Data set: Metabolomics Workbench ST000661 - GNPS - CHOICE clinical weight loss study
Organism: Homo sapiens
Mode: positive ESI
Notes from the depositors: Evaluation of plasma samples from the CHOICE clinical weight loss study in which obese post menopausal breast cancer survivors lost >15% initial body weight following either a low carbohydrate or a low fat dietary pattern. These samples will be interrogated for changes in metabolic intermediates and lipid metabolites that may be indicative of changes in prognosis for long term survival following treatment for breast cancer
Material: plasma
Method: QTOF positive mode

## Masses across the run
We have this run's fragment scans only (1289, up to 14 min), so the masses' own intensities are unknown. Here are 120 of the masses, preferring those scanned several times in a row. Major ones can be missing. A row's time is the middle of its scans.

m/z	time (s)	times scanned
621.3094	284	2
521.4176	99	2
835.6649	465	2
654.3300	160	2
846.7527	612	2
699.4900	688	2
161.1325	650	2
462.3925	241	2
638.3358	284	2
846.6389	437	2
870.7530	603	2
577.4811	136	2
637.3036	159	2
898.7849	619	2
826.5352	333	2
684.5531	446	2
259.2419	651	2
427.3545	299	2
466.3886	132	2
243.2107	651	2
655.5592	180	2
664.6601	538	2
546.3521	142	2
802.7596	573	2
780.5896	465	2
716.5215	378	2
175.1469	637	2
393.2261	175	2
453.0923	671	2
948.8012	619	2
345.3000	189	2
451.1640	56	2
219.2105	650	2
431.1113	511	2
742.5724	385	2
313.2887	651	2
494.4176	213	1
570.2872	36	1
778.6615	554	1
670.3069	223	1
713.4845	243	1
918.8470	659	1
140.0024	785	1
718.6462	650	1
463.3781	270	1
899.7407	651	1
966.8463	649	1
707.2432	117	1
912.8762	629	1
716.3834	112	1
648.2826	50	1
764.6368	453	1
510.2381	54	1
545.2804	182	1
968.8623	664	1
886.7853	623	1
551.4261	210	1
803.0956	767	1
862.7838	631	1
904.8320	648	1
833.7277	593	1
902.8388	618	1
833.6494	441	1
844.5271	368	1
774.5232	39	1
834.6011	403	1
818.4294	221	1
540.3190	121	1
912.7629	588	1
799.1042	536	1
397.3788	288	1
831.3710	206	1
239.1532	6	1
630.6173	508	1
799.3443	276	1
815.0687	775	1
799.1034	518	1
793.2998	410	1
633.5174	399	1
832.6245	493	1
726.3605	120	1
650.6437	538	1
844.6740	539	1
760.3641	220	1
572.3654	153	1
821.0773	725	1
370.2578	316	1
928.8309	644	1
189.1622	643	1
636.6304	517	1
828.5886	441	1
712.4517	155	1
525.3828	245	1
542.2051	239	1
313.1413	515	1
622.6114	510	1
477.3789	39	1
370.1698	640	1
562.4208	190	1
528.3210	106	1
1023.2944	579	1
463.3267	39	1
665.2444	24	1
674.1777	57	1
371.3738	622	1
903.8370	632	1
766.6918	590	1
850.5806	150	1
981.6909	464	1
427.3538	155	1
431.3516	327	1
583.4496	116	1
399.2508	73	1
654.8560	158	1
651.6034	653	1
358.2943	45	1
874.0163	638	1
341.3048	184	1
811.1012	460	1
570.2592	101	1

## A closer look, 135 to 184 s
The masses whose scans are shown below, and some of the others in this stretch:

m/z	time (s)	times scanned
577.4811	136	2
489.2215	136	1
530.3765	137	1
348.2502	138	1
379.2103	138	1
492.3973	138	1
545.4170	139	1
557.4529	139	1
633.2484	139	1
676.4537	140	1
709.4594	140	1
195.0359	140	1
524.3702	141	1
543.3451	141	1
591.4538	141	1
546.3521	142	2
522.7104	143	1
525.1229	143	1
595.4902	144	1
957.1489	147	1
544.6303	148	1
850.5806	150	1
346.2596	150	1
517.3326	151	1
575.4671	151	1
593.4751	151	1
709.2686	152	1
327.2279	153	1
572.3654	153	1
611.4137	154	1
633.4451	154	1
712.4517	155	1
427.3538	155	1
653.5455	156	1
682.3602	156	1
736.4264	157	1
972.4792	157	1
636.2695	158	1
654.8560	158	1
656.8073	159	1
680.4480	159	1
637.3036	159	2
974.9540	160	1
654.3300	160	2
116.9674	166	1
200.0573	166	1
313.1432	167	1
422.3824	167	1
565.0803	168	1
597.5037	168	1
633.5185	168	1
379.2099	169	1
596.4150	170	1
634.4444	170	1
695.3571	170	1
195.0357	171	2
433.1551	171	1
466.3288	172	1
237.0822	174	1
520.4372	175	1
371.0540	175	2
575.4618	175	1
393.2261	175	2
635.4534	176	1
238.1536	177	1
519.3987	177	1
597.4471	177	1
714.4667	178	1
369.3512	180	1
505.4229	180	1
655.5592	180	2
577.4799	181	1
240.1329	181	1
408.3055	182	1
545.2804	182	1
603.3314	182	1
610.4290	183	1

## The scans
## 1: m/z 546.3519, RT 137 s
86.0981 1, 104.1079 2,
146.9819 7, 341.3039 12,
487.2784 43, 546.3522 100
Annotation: Probably LPC 18:0, C26H54NO7P, as [M+Na]+. (p = 0.74).
Fragment ions: 546.3522 C26H54NNaO7P+ precursor; 487.2784 C23H45NaO7P+ loss of C3H9N; 341.3039 C21H41O3+; 146.9819 C2H5NaO4P+; 104.1079 C5H14NO+

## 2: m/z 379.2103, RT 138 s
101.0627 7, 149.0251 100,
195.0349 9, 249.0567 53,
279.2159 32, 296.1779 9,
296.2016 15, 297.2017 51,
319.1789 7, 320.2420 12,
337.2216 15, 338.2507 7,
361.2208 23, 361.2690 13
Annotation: The ion is C21H31O6+. This scan alone may not settle the call. Much of the strong signal is not assigned to this ion.

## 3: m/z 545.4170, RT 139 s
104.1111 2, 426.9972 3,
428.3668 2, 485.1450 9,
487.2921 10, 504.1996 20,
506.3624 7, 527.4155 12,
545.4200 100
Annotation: Ion formula probably C32H58NaO5+. This ion alone may not settle the call.

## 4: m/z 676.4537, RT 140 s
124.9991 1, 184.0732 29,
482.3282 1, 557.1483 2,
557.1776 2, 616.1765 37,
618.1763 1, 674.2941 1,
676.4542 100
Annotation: Ion formula probably C35H67NO9P+. This ion alone may not settle the call.

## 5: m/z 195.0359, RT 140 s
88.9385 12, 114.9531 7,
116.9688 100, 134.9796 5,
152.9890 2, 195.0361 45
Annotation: Reads as inorganic or metal-containing ion. (p = 0.80)

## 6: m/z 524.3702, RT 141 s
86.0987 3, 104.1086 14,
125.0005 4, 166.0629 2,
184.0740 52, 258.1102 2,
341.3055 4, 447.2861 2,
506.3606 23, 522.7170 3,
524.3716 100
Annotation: Comes out with scan 1, and the two masses fit one molecule, C26H54NO7P, as [M+Na]+ there and [M+H]+ here. Level 3: LPC 18:0 | C26H54NO7P | [M+H]+.
Fragment ions: 524.3716 C26H55NO7P+ precursor; 506.3606 C26H53NO6P+ loss of H2O; 341.3055 C21H41O3+; 184.0740 C5H15NO4P+; 125.0005 C2H6O4P+

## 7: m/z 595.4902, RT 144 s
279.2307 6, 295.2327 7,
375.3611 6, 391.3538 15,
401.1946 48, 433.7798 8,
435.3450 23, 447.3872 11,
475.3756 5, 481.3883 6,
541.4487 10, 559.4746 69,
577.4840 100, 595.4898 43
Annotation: Likely formula C36H66O6 ([M+H]+, ion C36H67O6+). This scan alone may not settle the call. (p = 0.80).
Fragment ions: 595.4898 C36H67O6+ precursor; 577.4840 C36H65O5+ loss of H2O; 559.4746 C36H63O4+ loss of 2 H2O; 541.4487 C32H61O6+ loss of C4H6; 481.3883 C29H53O5+; 375.3611 C26H47O+
Possible structures for C36H66O6 [M+H]+ (probability): CCCCCCC(O)CC=CCCCCCCC(C(=O)O)C(=CCC(O)CCCCCC)CCCCCCCC(=O)O (0.04); CCCCCCC(O)CC=CCCCCCCC(C(=O)O)C(=CCCCCCCCCO)CCCCCCCC(=O)O (0.03); other (0.93)

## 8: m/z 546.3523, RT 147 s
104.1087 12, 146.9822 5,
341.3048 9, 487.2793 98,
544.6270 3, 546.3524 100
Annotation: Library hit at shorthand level: LPC 18:0 | C26H54NO7P | [M+Na]+. Branching and the place of the chain on the backbone are not determined.
Fragment ions: 546.3524 C26H54NNaO7P+ precursor; 487.2793 C23H45NaO7P+ loss of C3H9N; 341.3048 C21H41O3+; 146.9822 C2H5NaO4P+

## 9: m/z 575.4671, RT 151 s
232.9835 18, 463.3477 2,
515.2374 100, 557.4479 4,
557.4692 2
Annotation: Ion formula probably C36H63O5+. This scan alone may not settle the call. Much of the strong signal is not assigned to this ion.

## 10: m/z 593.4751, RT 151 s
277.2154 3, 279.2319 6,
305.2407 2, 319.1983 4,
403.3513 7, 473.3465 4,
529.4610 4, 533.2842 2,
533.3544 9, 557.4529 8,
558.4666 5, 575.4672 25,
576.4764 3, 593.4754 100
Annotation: The ion is C36H65O6+. This scan alone may not settle the call. (p = 0.91).
Fragment ions: 593.4754 C36H65O6+ precursor; 576.4764 C36H64O5+•; 575.4672 C36H63O5+ loss of H2O; 558.4666 C36H62O4+•; 529.4610 C35H61O3+ loss of CH2O2 + H2O; 279.2319 C18H31O2+; 277.2154 C18H29O2+

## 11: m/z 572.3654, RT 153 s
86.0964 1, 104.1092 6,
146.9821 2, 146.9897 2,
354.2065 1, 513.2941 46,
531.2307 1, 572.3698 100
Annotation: Likely formula C28H56NO7P ([M+Na]+, ion C28H56NNaO7P+). (p = 0.95).
Fragment ions: 572.3698 C28H56NNaO7P+ precursor; 513.2941 C25H47NaO7P+ loss of C3H9N

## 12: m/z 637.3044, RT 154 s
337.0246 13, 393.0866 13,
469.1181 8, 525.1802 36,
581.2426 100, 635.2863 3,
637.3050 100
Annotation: Ion formula probably C33H51O8P2+. This ion alone may not settle the call. (p = 0.76).
Fragment ions: 637.3050 C33H51O8P2+ precursor; 581.2426 C29H43O8P2+ loss of C4H8; 525.1802 C25H35O8P2+; 469.1181 C21H27O8P2+; 393.0866 C15H23O8P2+; 337.0246 C11H15O8P2+

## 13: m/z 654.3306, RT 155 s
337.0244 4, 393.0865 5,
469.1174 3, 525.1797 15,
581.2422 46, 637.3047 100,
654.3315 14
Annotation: Tentatively CC(C)(C)c1ccc(OP2(=O)OCC3(CO2)COP(=O)(Oc2ccc(C(C)(C)C)cc2C(C)(C)C)OC3)c(C(C)(C)C)c1 (C33H50O8P2, [M+NH4]+). (p = 0.63).
Fragment ions: 654.3315 C33H54NO8P2+ precursor; 637.3047 C33H51O8P2+ loss of NH3; 581.2422 C29H43O8P2+ loss of C4H11N; 525.1797 C25H35O8P2+; 393.0865 C15H23O8P2+; 337.0244 C11H15O8P2+
Possible structures for C33H50O8P2 [M+NH4]+ (probability): CC(C)(C)c1ccc(OP2(=O)OCC3(CO2)COP(=O)(Oc2ccc(C(C)(C)C)cc2C(C)(C)C)OC3)c(C(C)(C)C)c1 (0.63); other (0.37)

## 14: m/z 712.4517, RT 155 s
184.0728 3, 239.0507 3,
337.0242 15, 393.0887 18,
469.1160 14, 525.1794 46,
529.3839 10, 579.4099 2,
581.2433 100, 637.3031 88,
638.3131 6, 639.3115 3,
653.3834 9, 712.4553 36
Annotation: Ion formula probably C38H67NO9P+. This scan alone may not settle the call. Much of the strong signal is not assigned to this ion.

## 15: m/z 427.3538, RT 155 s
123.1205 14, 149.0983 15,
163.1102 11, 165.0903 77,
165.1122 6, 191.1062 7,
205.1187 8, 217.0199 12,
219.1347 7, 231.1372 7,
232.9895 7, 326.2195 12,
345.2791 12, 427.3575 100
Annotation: Ion formula probably C29H47O2+. This scan alone may not settle the call.

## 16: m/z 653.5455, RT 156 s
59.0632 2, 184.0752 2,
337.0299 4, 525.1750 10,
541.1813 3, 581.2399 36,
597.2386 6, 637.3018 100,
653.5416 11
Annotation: Ion formula probably C38H73N2O6+. This ion alone may not settle the call. Much of the strong signal is not assigned to this ion.

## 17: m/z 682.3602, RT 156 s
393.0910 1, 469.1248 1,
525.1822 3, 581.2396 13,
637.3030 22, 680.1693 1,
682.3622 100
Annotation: Neutral losses: C2H7N to 637.3030. Formula candidates: C35H56NO10S+, score 0.10. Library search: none.

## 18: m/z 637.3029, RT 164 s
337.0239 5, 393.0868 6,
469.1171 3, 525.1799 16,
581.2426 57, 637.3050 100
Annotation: Appears at about the same time as scan 13, and together they fit one molecule, C33H50O8P2, as [M+NH4]+ there and [M+H]+ here. The ion is then C33H51O8P2+.
Fragment ions: 637.3050 C33H51O8P2+ precursor; 581.2426 C29H43O8P2+ loss of C4H8; 525.1799 C25H35O8P2+; 469.1171 C21H27O8P2+; 393.0868 C15H23O8P2+; 337.0239 C11H15O8P2+

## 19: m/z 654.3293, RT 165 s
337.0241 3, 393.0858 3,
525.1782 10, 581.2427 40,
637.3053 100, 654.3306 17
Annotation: Tentatively CC(C)(C)c1ccc(OP2(=O)OCC3(CO2)COP(=O)(Oc2ccc(C(C)(C)C)cc2C(C)(C)C)OC3)c(C(C)(C)C)c1 (C33H50O8P2, [M+NH4]+). (p = 0.63).
Fragment ions: 654.3306 C33H54NO8P2+ precursor; 637.3053 C33H51O8P2+ loss of NH3; 581.2427 C29H43O8P2+ loss of C4H11N
Possible structures for C33H50O8P2 [M+NH4]+ (probability): CC(C)(C)c1ccc(OP2(=O)OCC3(CO2)COP(=O)(Oc2ccc(C(C)(C)C)cc2C(C)(C)C)OC3)c(C(C)(C)C)c1 (0.63); other (0.37)

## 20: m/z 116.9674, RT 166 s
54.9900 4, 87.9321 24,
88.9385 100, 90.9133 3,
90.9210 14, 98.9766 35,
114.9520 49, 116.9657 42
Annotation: Reads as inorganic or metal-containing ion. (p = 0.80)

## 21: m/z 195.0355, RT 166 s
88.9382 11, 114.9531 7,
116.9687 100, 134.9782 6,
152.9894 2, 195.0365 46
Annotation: Reads as inorganic or metal-containing ion. (p = 0.80)

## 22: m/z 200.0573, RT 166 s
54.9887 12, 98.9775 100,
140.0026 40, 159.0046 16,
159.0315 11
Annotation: Reads as calcium adduct ion (CaC7H14NO3+). (p = 0.58)

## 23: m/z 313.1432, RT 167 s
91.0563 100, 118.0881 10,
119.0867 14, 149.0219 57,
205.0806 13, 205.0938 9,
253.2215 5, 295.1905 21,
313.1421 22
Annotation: The ion is C19H21O4+. This scan alone may not settle the call. Much of the strong signal is not assigned to this ion.

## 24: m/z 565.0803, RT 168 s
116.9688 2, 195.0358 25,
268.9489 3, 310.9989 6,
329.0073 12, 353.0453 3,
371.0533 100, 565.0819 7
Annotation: Formula candidates: C28H23O9P2+, score 0.09. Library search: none.

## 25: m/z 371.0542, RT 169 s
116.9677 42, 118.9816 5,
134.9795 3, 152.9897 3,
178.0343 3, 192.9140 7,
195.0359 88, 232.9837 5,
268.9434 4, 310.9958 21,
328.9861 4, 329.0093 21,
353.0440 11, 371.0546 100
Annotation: Reads as metal adduct ion. (p = 0.78)

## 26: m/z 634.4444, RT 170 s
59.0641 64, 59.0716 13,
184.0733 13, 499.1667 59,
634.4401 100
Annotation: Ion formula probably C33H65NO8P+.

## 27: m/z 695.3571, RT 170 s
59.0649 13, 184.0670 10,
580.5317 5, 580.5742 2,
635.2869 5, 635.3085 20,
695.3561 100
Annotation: Ion formula probably C35H57N2O8P2+. This ion alone may not settle the call.

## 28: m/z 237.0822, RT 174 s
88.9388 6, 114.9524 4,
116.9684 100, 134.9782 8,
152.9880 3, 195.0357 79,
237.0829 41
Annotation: Reads as inorganic or metal-containing ion. (p = 0.93)

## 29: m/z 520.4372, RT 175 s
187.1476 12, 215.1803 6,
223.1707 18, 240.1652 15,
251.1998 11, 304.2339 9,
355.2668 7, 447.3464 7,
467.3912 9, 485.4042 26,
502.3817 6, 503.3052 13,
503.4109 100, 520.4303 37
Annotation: Neutral losses: NH3 to 503.4109. Formula candidates: C32H58NO4+, score 0.55. Top candidate: [M+NH4]+ of C32H54O4. Under C32H58NO4+: fragment formulas: 503.4109 C32H55O4+, 467.3912 C32H51O2+, 447.3464 C28H47O4+, 251.1998 C16H27O2+, 223.1707 C14H23O2+, 215.1803 C16H23+, 187.1476 C14H19+. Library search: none.

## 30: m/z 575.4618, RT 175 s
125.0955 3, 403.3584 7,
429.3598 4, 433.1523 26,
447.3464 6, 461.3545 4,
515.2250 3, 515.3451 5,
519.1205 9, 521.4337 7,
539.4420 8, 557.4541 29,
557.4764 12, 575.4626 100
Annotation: Neutral losses: H2O to 557.4541, 2 H2O to 539.4420, 3 H2O to 521.4337. Formula: undetermined. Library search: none.

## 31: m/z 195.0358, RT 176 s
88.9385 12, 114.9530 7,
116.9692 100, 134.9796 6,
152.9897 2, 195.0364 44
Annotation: Reads as inorganic or metal-containing ion. (p = 0.80)

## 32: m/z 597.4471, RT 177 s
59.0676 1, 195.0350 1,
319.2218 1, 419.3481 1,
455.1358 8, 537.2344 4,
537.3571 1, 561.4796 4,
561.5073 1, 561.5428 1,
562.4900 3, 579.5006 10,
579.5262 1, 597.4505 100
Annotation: Ion formula probably C36H62NaO5+. This ion alone may not settle the call.

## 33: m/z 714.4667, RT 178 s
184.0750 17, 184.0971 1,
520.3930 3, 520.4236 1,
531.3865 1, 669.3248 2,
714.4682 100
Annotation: Ion formula probably C38H69NO9P+.

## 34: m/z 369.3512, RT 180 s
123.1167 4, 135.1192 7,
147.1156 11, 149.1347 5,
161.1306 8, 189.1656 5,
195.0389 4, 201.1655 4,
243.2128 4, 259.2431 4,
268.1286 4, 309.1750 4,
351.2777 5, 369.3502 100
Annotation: The ion is C27H45+.

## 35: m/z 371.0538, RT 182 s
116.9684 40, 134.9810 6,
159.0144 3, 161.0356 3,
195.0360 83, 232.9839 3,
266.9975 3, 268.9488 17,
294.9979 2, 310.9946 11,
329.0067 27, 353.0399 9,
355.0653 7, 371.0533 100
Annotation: Reads as metal adduct ion. (p = 0.78)

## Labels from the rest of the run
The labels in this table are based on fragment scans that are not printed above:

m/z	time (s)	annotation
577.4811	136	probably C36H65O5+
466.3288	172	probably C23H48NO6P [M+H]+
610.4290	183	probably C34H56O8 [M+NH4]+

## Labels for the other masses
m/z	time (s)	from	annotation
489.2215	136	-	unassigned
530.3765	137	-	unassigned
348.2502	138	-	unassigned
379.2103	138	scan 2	probably C21H31O6+ (the spectrum may be mixed)
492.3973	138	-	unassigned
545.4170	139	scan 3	tentatively C32H58NaO5+
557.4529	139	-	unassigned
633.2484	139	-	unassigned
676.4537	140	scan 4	tentatively C35H67NO9P+
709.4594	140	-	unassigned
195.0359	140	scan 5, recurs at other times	probably an inorganic or metal-containing ion (perhaps background, or a peak's tail)
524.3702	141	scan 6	LPC 18:0, C26H54NO7P [M+H]+
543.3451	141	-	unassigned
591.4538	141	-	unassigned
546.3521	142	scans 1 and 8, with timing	probably [M+Na]+ of the molecule that gives 524.3702 (LPC 18:0)
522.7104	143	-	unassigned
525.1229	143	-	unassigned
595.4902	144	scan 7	probably C36H66O6 [M+H]+
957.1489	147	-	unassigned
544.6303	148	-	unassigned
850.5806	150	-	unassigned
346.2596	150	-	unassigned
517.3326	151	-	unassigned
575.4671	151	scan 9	tentatively C36H63O5+ (the spectrum may be mixed)
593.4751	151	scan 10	probably C36H65O6+
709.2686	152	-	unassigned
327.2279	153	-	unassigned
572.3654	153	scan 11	probably C28H56NO7P [M+Na]+
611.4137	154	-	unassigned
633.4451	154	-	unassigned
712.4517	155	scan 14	tentatively C38H67NO9P+ (the spectrum may be mixed)
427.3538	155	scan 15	tentatively C29H47O2+
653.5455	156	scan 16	tentatively C38H73N2O6+ (the spectrum may be mixed)
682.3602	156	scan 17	unassigned
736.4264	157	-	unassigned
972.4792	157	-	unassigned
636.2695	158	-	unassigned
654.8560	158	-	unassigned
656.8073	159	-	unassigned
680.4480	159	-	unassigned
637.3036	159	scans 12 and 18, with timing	probably [M+H]+ of the molecule that gives 654.3300 (C33H50O8P2), usually a lab contaminant
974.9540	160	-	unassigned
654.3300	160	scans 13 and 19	tentatively CC(C)(C)c1ccc(OP2(=O)OCC3(CO2)COP(=O)(Oc2ccc(C(C)(C)C)cc2C(C)(C)C)OC3)c(C(C)(C)C)c1, C33H50O8P2 [M+NH4]+, usually a lab contaminant
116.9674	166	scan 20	probably an inorganic or metal-containing ion
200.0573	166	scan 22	probably a calcium adduct ion
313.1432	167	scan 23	probably C19H21O4+ (the spectrum may be mixed)
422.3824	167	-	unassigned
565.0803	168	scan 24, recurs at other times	unassigned (perhaps background, or a peak's tail)
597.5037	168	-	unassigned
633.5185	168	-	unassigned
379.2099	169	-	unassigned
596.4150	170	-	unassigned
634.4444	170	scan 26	tentatively C33H65NO8P+
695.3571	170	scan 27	tentatively C35H57N2O8P2+
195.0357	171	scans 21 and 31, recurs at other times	probably an inorganic or metal-containing ion (perhaps background, or a peak's tail)
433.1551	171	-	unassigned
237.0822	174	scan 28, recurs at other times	probably an inorganic or metal-containing ion (perhaps background, or a peak's tail)
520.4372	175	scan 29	unassigned
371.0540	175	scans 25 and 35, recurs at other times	probably a metal adduct ion (perhaps background, or a peak's tail)
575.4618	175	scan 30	unassigned
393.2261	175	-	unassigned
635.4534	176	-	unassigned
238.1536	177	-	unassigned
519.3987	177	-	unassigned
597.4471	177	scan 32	tentatively C36H62NaO5+
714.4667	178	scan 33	tentatively C38H69NO9P+
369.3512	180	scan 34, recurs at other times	probably C27H45+ (perhaps background, or a peak's tail)
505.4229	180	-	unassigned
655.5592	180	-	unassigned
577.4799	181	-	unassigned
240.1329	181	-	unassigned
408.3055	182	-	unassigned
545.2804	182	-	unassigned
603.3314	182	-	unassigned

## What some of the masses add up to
- At 141 s, 2 masses probably come from one molecule, LPC 18:0 (C26H54NO7P): 524.3702 [M+H]+ and 546.3521 [M+Na]+.
- At 160 s, 2 masses probably come from one molecule, tentatively CC(C)(C)c1ccc(OP2(=O)OCC3(CO2)COP(=O)(Oc2ccc(C(C)(C)C)cc2C(C)(C)C)OC3)c(C(C)(C)C)c1 (C33H50O8P2), usually a lab contaminant: 654.3300 [M+NH4]+ and 637.3036 [M+H]+.